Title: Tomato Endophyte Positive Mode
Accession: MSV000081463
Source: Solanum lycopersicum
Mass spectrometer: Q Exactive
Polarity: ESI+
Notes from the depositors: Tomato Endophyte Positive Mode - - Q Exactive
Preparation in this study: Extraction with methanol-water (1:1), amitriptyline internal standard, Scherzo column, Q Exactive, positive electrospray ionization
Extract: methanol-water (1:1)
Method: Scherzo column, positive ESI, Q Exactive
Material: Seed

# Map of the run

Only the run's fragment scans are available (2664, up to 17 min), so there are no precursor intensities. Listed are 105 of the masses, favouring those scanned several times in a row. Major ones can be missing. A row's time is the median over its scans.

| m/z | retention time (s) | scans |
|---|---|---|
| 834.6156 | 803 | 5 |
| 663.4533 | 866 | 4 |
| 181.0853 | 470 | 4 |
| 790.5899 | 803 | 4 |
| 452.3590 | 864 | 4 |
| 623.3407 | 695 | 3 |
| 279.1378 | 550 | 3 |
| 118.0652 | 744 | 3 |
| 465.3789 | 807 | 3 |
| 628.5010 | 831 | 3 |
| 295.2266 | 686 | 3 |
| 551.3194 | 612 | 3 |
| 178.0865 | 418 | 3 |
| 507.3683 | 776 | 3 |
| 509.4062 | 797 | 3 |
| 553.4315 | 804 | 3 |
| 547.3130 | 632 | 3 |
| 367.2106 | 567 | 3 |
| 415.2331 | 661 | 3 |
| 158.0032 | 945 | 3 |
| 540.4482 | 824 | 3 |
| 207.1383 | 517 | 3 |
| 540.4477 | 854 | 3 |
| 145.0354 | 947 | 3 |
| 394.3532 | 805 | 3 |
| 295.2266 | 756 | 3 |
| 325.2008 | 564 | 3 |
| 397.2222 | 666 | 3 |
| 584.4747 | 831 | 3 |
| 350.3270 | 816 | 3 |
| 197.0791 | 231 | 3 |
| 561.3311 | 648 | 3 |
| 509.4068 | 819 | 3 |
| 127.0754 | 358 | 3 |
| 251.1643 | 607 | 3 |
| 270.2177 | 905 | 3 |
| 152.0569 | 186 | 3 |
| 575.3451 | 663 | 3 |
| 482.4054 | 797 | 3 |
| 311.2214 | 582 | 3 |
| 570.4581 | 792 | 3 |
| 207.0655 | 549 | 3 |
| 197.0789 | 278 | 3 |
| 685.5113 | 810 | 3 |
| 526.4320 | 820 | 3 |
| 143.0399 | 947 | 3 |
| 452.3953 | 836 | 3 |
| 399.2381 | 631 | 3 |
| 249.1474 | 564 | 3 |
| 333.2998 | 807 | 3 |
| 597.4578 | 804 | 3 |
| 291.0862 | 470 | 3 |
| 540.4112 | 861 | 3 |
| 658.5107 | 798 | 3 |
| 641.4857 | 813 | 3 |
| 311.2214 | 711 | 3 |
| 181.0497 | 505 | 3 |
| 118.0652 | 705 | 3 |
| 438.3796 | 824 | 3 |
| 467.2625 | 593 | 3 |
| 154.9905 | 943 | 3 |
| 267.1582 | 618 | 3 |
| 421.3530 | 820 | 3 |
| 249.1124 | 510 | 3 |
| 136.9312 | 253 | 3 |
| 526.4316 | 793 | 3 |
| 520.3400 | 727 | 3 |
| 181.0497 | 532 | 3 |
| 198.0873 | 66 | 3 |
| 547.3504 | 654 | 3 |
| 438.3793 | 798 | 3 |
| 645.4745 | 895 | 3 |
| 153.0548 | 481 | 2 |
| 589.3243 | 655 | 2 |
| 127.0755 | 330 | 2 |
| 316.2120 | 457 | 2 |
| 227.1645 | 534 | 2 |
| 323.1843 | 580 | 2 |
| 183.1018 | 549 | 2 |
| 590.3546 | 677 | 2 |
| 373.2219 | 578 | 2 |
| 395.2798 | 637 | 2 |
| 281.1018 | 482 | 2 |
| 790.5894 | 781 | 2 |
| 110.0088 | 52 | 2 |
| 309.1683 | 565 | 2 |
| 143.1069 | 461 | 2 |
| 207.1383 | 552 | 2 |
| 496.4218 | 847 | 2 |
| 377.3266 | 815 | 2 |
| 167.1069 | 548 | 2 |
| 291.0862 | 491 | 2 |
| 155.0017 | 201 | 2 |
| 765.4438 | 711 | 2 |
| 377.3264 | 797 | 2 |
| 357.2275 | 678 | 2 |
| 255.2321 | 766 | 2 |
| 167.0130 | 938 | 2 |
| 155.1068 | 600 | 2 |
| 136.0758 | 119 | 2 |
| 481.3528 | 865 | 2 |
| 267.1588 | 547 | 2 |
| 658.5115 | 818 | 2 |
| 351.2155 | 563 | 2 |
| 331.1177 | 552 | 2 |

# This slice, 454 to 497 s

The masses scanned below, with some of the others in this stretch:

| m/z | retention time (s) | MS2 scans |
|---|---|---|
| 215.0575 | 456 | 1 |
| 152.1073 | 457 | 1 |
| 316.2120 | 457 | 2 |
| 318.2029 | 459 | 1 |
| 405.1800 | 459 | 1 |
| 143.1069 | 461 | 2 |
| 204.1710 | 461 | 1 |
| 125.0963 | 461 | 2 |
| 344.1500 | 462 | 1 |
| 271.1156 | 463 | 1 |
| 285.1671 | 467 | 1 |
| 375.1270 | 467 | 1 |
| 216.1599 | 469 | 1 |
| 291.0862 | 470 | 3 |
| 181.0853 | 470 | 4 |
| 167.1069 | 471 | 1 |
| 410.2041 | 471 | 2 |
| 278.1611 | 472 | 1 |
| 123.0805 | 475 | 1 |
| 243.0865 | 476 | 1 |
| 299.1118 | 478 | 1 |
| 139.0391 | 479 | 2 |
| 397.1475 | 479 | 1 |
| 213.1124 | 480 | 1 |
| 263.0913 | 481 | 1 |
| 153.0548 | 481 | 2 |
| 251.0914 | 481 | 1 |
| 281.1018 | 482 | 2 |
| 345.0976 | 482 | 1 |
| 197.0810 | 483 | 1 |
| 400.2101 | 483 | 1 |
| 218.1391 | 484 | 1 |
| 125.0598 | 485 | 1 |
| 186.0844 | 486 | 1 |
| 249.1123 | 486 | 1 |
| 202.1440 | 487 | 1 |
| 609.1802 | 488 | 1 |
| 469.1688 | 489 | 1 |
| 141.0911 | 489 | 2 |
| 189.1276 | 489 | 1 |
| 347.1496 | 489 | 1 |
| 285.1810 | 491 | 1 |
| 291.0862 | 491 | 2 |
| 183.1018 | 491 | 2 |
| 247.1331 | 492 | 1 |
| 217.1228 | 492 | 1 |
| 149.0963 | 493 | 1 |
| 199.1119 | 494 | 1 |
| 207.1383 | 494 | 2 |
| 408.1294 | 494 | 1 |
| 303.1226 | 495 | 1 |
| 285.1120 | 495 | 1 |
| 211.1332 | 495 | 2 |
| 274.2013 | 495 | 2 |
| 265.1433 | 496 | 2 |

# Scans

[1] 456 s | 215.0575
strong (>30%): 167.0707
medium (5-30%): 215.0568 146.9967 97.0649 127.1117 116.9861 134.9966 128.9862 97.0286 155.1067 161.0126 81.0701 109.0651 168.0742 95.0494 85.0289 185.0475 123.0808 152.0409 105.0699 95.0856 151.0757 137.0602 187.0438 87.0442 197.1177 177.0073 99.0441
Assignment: Fragments with one fitting formula: 137.0602 C8H9O2+, 123.0808 C8H11O+, 109.0651 C7H9O+, 105.0699 C8H9+, 99.0441 C5H7O2+, 97.0649 C6H9O+, 97.0286 C5H5O2+, 95.0856 C7H11+, 95.0494 C6H7O+, 87.0442 C4H7O2+, 85.0289 C4H5O2+, 81.0701 C6H9+. No formula scored well. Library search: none.

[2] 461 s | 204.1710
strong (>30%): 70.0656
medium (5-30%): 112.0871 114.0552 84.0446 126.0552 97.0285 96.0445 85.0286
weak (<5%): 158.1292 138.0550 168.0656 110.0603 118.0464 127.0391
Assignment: Ion formula probably C9H22N3O2+. Another ion of the same compound would help confirm this.
Annotated peaks:
  m/z 158.1292 C7H16N3O+
  m/z 112.0871 C5H10N3+
  m/z 97.0285 C5H5O2+
  m/z 96.0445 C5H6NO+
  m/z 85.0286 C4H5O2+
  m/z 84.0446 C4H6NO+
  m/z 70.0656 C4H8N+

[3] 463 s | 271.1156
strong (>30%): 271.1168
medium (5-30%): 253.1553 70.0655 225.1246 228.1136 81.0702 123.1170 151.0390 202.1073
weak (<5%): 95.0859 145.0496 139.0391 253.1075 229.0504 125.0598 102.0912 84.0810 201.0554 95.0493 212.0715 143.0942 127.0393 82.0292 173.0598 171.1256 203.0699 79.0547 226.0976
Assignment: Fragments with one fitting formula: 102.0912 C5H12NO+, 95.0859 C7H11+, 95.0493 C6H7O+, 84.0810 C5H10N+, 82.0292 C4H4NO+, 81.0702 C6H9+, 79.0547 C6H7+, 70.0655 C4H8N+. No formula scored well. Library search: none.

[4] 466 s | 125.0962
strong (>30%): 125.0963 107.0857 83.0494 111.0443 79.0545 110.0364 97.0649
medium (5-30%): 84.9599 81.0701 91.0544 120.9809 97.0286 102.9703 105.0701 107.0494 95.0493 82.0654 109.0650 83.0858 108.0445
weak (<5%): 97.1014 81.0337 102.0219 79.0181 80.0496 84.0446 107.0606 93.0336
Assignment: Ion C8H13O+, likely [M+H]+ of C8H12O; structure open. Likely class: Organooxygen compounds.
Possible structures for C8H12O [M+H]+ (probability):
  0.05 2,4-dimethylcyclohex-2-en-1-one, CC1=CC(C)CCC1=O
  0.05 3,4-dimethylcyclohex-2-en-1-one, CC1=CC(=O)CCC1C
  0.03 1-(5-methylcyclopenten-1-yl)ethanone, CC(=O)C1=CCCC1C
  0.03 2,3-Dimethyl-2-cyclohexen-1-one, CC1=C(C)C(=O)CCC1
  0.84 something else
Annotated peaks:
  m/z 125.0963 C8H13O+ precursor
  m/z 109.0650 C7H9O+
  m/z 107.0857 C8H11+
  m/z 97.1014 C7H13+
  m/z 97.0649 C6H9O+
  m/z 95.0493 C6H7O+
  m/z 91.0544 C7H7+
  m/z 83.0858 C6H11+
  m/z 83.0494 C5H7O+
  m/z 81.0701 C6H9+
  m/z 79.0545 C6H7+

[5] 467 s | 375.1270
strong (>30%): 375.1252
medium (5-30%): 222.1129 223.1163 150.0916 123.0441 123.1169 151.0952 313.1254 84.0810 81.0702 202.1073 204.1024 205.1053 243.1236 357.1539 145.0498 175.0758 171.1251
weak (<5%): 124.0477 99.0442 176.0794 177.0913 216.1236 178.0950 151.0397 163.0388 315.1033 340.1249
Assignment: Fragments with one fitting formula: 150.0916 C9H12NO+, 145.0498 C6H9O4+, 123.1169 C9H15+, 123.0441 C7H7O2+, 99.0442 C5H7O2+, 84.0810 C5H10N+, 81.0702 C6H9+. No formula scored well. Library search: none.

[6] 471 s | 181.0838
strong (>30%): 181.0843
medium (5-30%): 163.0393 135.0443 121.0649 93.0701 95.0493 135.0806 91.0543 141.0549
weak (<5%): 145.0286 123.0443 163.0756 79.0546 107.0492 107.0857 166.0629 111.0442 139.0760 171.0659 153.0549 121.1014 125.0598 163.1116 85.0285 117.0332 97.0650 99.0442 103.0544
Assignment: Ion formula probably C8H14NaO3+. This spectrum alone may not be enough to confirm it.

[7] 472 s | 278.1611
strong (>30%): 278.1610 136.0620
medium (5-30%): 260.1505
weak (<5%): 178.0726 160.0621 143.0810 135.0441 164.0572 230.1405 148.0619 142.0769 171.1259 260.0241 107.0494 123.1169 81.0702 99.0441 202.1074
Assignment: Ion formula probably C13H20N5O2+.
Annotated peaks:
  m/z 278.1610 C13H20N5O2+ precursor
  m/z 260.1505 C13H18N5O+
  m/z 230.1405 C12H16N5+
  m/z 178.0726 C7H8N5O+
  m/z 164.0572 C6H6N5O+
  m/z 160.0621 C7H6N5+
  m/z 148.0619 C6H6N5+
  m/z 143.0810 C6H11N2O2+
  m/z 136.0620 C5H6N5+
  m/z 135.0441 C8H7O2+

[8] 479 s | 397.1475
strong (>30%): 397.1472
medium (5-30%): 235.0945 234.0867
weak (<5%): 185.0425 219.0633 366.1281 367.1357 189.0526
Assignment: [M+Na]+ of C17H26O9; a weak lead is Dihydrosyringin, COc1cc(CCCO)cc(OC)c1OC1OC(CO)C(O)C(O)C1O or something close to it. Likely class: Organooxygen compounds.
Annotated peaks:
  m/z 397.1472 C17H26NaO9+ precursor
  m/z 367.1357 C16H24NaO8+
  m/z 235.0945 C11H16NaO4+
  m/z 234.0867 C11H15NaO4+•
  m/z 219.0633 C10H12NaO4+
  m/z 189.0526 C9H10NaO3+
  m/z 185.0425 C6H10NaO5+

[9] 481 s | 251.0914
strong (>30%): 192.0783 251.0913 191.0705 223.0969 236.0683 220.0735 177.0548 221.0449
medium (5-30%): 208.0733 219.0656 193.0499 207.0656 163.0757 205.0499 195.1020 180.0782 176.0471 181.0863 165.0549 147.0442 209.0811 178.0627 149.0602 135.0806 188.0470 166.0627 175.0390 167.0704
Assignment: Level 3: related to the [M+H-H2O]+ ion of 3,4,5-Trimethoxycinnamic acid, COc1cc(C=CC(=O)O)cc(OC)c1OC, with +CH2O (+30.0106 Da). That gives C13H15O5+. Treat the relationship as a lead only.
Annotated peaks:
  m/z 251.0913 C13H15O5+ precursor
  m/z 236.0683 C12H12O5+•
  m/z 223.0969 C12H15O4+
  m/z 221.0449 C11H9O5+
  m/z 220.0735 C12H12O4+•
  m/z 219.0656 C12H11O4+
  m/z 208.0733 C11H12O4+•
  m/z 207.0656 C11H11O4+
  m/z 205.0499 C11H9O4+
  m/z 193.0499 C10H9O4+
  m/z 192.0783 C11H12O3+•
  m/z 191.0705 C11H11O3+
  m/z 180.0782 C10H12O3+•
  m/z 177.0548 C10H9O3+
  m/z 176.0471 C10H8O3+•
  m/z 175.0390 C10H7O3+
  m/z 165.0549 C9H9O3+
  m/z 163.0757 C10H11O2+
  m/z 149.0602 C9H9O2+
  m/z 147.0442 C9H7O2+

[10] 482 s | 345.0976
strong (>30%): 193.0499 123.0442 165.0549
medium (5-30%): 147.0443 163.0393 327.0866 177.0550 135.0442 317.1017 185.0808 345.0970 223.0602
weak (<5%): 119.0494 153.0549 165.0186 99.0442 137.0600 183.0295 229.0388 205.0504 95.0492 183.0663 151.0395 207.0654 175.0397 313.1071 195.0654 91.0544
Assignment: The ion is C18H17O7+.
Annotated peaks:
  m/z 345.0970 C18H17O7+ precursor
  m/z 327.0866 C18H15O6+
  m/z 317.1017 C17H17O6+
  m/z 223.0602 C11H11O5+
  m/z 193.0499 C10H9O4+
  m/z 177.0550 C10H9O3+
  m/z 165.0549 C9H9O3+
  m/z 163.0393 C9H7O3+
  m/z 153.0549 C8H9O3+
  m/z 147.0443 C9H7O2+
  m/z 135.0442 C8H7O2+
  m/z 123.0442 C7H7O2+
  m/z 119.0494 C8H7O+

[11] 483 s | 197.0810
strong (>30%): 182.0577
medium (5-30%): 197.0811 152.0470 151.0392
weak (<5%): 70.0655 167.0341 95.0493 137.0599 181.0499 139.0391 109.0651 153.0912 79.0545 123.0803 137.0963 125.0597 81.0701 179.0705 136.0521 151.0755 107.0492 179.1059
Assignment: The ion is C10H13O4+.
Annotated peaks:
  m/z 197.0811 C10H13O4+ precursor
  m/z 182.0577 C9H10O4+•
  m/z 167.0341 C8H7O4+
  m/z 152.0470 C8H8O3+•
  m/z 151.0392 C8H7O3+
  m/z 137.0599 C8H9O2+
  m/z 95.0493 C6H7O+

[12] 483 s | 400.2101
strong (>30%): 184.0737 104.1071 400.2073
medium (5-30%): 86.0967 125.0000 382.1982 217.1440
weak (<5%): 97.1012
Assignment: A weak lead: LPC 8:0;O, C16H34NO8P, [M+H]+.
Annotated peaks:
  m/z 400.2073 C16H35NO8P+ precursor
  m/z 382.1982 C16H33NO7P+
  m/z 217.1440 C11H21O4+
  m/z 184.0737 C5H15NO4P+
  m/z 125.0000 C2H6O4P+
  m/z 104.1071 C5H14NO+
  m/z 86.0967 C5H12N+

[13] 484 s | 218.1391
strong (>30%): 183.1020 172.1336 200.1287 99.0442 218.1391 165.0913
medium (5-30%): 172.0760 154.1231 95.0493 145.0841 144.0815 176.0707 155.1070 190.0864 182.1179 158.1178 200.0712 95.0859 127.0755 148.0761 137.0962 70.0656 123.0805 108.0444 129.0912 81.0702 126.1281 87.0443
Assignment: The ion is C10H20NO4+.
Annotated peaks:
  m/z 218.1391 C10H20NO4+ precursor
  m/z 200.1287 C10H18NO3+
  m/z 183.1020 C10H15O3+
  m/z 182.1179 C10H16NO2+
  m/z 172.1336 C9H18NO2+
  m/z 165.0913 C10H13O2+
  m/z 158.1178 C8H16NO2+
  m/z 155.1070 C9H15O2+
  m/z 154.1231 C9H16NO+
  m/z 148.0761 C9H10NO+
  m/z 137.0962 C9H13O+
  m/z 129.0912 C7H13O2+
  m/z 127.0755 C7H11O2+
  m/z 126.1281 C8H16N+
  m/z 123.0805 C8H11O+
  m/z 108.0444 C6H6NO+
  m/z 99.0442 C5H7O2+
  m/z 95.0859 C7H11+
  m/z 95.0493 C6H7O+
  m/z 87.0443 C4H7O2+
  m/z 81.0702 C6H9+
  m/z 70.0656 C4H8N+

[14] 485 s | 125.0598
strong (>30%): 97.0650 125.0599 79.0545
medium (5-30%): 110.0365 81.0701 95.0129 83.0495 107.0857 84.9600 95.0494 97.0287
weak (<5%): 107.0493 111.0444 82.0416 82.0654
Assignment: The ion is C7H9O2+. Likely class: Phenols.
Annotated peaks:
  m/z 125.0599 C7H9O2+ precursor
  m/z 110.0365 C6H6O2+•
  m/z 107.0493 C7H7O+
  m/z 97.0650 C6H9O+
  m/z 97.0287 C5H5O2+
  m/z 95.0494 C6H7O+
  m/z 95.0129 C5H3O2+
  m/z 83.0495 C5H7O+
  m/z 81.0701 C6H9+
  m/z 79.0545 C6H7+

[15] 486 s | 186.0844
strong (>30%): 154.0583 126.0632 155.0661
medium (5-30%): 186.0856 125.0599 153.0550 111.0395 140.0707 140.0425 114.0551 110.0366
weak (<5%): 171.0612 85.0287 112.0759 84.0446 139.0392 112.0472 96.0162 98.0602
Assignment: The ion is C9H13O4+. What was isolated is the M+1 isotope of that ion.

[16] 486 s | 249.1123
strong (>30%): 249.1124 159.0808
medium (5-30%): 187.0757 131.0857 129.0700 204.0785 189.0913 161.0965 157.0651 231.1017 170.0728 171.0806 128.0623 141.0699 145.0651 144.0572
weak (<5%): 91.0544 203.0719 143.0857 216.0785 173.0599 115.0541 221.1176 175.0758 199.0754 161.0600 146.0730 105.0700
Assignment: The ion is C14H17O4+.
Annotated peaks:
  m/z 249.1124 C14H17O4+ precursor
  m/z 231.1017 C14H15O3+
  m/z 221.1176 C13H17O3+
  m/z 216.0785 C13H12O3+•
  m/z 204.0785 C12H12O3+•
  m/z 199.0754 C13H11O2+
  m/z 189.0913 C12H13O2+
  m/z 187.0757 C12H11O2+
  m/z 175.0758 C11H11O2+
  m/z 173.0599 C11H9O2+
  m/z 171.0806 C12H11O+
  m/z 170.0728 C12H10O+•
  m/z 161.0965 C11H13O+
  m/z 161.0600 C10H9O2+
  m/z 159.0808 C11H11O+
  m/z 157.0651 C11H9O+
  m/z 145.0651 C10H9O+
  m/z 144.0572 C10H8O+•
  m/z 143.0857 C11H11+
  m/z 141.0699 C11H9+
  m/z 131.0857 C10H11+
  m/z 129.0700 C10H9+
  m/z 128.0623 C10H8+•
  m/z 115.0541 C9H7+
  m/z 105.0700 C8H9+
  m/z 91.0544 C7H7+

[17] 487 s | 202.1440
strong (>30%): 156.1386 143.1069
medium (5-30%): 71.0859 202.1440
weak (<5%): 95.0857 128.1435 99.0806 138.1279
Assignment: Ion C10H20NO3+, likely [M+H]+ of C10H19NO3; structure open. Likely class: Carboxylic acids and derivatives.
Annotated peaks:
  m/z 202.1440 C10H20NO3+ precursor
  m/z 156.1386 C9H18NO+
  m/z 143.1069 C8H15O2+
  m/z 95.0857 C7H11+
  m/z 71.0859 C5H11+

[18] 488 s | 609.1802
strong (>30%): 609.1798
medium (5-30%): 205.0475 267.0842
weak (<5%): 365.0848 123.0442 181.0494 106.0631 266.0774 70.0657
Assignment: Ion C26H34NaO15+, likely [M+Na]+ of C26H34O15; structure open. Likely class: Tannins.
Possible structures for C26H34O15 [M+Na]+ (probability):
  0.22 COc1cc(C(=O)OCC2OC(OC(CO)C(O)c3cc(OC)c(O)c(OC)c3)C(O)C(O)C2O)cc(OC)c1O
  0.15 COc1cc(C(=O)OCC2OC(Oc3c(OC)cc(C(O)C(O)CO)cc3OC)C(O)C(O)C2O)cc(OC)c1O (in silico)
  0.63 something else
Annotated peaks:
  m/z 609.1798 C26H34NaO15+ precursor
  m/z 365.0848 C15H18NaO9+
  m/z 267.0842 C11H16NaO6+
  m/z 205.0475 C9H10NaO4+
  m/z 181.0494 C9H9O4+
  m/z 123.0442 C7H7O2+

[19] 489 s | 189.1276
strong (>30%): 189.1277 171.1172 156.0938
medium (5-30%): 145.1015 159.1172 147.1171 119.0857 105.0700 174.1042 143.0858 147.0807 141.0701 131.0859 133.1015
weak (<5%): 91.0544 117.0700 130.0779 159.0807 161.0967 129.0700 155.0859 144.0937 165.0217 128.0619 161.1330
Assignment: The ion is C13H17O+.
Annotated peaks:
  m/z 189.1277 C13H17O+ precursor
  m/z 171.1172 C13H15+
  m/z 161.0967 C11H13O+
  m/z 159.1172 C12H15+
  m/z 159.0807 C11H11O+
  m/z 156.0938 C12H12+•
  m/z 147.1171 C11H15+
  m/z 147.0807 C10H11O+
  m/z 145.1015 C11H13+
  m/z 143.0858 C11H11+
  m/z 141.0701 C11H9+
  m/z 133.1015 C10H13+
  m/z 131.0859 C10H11+
  m/z 119.0857 C9H11+
  m/z 117.0700 C9H9+
  m/z 105.0700 C8H9+
  m/z 91.0544 C7H7+

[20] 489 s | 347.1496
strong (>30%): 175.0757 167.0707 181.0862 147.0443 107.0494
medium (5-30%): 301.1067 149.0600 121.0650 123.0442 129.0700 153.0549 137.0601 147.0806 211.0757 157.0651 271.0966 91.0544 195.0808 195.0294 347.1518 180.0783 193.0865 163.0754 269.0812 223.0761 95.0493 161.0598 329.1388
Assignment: The ion is C19H23O6+.
Annotated peaks:
  m/z 347.1518 C19H23O6+ precursor
  m/z 329.1388 C19H21O5+
  m/z 301.1067 C17H17O5+
  m/z 271.0966 C16H15O4+
  m/z 269.0812 C16H13O4+
  m/z 211.0757 C14H11O2+
  m/z 195.0808 C14H11O+
  m/z 195.0294 C9H7O5+
  m/z 193.0865 C11H13O3+
  m/z 181.0862 C10H13O3+
  m/z 180.0783 C10H12O3+•
  m/z 175.0757 C11H11O2+
  m/z 167.0707 C9H11O3+
  m/z 163.0754 C10H11O2+
  m/z 161.0598 C10H9O2+
  m/z 157.0651 C11H9O+
  m/z 153.0549 C8H9O3+
  m/z 149.0600 C9H9O2+
  m/z 147.0806 C10H11O+
  m/z 147.0443 C9H7O2+
  m/z 137.0601 C8H9O2+
  m/z 129.0700 C10H9+
  m/z 123.0442 C7H7O2+
  m/z 121.0650 C8H9O+
  m/z 107.0494 C7H7O+
  m/z 95.0493 C6H7O+
  m/z 91.0544 C7H7+

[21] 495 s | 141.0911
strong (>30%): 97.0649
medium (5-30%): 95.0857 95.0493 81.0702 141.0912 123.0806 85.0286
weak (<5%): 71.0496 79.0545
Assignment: The ion is C8H13O2+.
Annotated peaks:
  m/z 141.0912 C8H13O2+ precursor
  m/z 123.0806 C8H11O+
  m/z 97.0649 C6H9O+
  m/z 95.0857 C7H11+
  m/z 95.0493 C6H7O+
  m/z 85.0286 C4H5O2+
  m/z 81.0702 C6H9+

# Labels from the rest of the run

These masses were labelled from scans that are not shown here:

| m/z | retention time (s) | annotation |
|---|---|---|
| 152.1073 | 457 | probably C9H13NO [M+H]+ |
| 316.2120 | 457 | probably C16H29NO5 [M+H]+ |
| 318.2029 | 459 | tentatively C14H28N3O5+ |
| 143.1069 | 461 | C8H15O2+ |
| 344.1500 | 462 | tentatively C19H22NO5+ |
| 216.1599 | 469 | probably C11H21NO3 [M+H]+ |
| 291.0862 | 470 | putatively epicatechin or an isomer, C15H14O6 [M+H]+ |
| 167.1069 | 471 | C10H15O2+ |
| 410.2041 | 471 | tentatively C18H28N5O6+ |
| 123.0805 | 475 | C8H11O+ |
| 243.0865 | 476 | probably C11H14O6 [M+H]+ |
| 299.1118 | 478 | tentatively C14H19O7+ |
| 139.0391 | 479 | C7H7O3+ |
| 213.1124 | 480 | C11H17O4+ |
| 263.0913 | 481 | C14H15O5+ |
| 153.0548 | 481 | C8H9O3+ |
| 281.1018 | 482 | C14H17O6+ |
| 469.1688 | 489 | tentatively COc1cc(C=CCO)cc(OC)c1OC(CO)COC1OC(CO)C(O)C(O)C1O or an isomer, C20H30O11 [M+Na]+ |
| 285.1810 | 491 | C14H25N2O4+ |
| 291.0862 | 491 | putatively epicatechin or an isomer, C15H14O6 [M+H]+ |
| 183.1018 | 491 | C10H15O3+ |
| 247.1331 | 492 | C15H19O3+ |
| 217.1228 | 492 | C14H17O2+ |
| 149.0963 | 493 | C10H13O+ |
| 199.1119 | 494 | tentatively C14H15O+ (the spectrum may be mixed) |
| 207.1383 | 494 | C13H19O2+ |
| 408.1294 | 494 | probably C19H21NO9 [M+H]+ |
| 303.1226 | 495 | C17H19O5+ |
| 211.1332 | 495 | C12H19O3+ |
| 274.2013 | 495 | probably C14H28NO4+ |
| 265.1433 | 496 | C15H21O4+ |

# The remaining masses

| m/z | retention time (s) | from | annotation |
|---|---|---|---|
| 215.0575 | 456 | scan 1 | not assigned |
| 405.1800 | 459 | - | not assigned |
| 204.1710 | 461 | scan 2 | tentatively C9H22N3O2+ |
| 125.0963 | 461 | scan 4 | probably C8H12O [M+H]+ |
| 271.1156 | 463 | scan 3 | not assigned |
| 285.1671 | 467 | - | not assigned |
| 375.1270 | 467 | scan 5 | not assigned |
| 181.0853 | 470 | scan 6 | tentatively C8H14NaO3+ |
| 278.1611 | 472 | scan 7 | tentatively C13H20N5O2+ |
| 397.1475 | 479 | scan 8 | tentatively Dihydrosyringin or an isomer, C17H26O9 [M+Na]+ |
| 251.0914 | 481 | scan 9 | C13H15O5+ |
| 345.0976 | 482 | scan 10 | C18H17O7+ |
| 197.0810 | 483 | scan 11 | C10H13O4+ |
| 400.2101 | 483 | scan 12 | tentatively LPC 8:0;O, C16H34NO8P [M+H]+ |
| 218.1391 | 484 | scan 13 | C10H20NO4+ |
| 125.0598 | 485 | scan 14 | C7H9O2+ |
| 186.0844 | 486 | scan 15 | perhaps an isotope peak of C9H13O4+ |
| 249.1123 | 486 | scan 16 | C14H17O4+ |
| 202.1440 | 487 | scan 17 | probably C10H19NO3 [M+H]+ |
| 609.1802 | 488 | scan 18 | probably C26H34O15 [M+Na]+ |
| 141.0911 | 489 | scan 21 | C8H13O2+ |
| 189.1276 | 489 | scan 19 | C13H17O+ |
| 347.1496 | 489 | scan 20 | C19H23O6+ |
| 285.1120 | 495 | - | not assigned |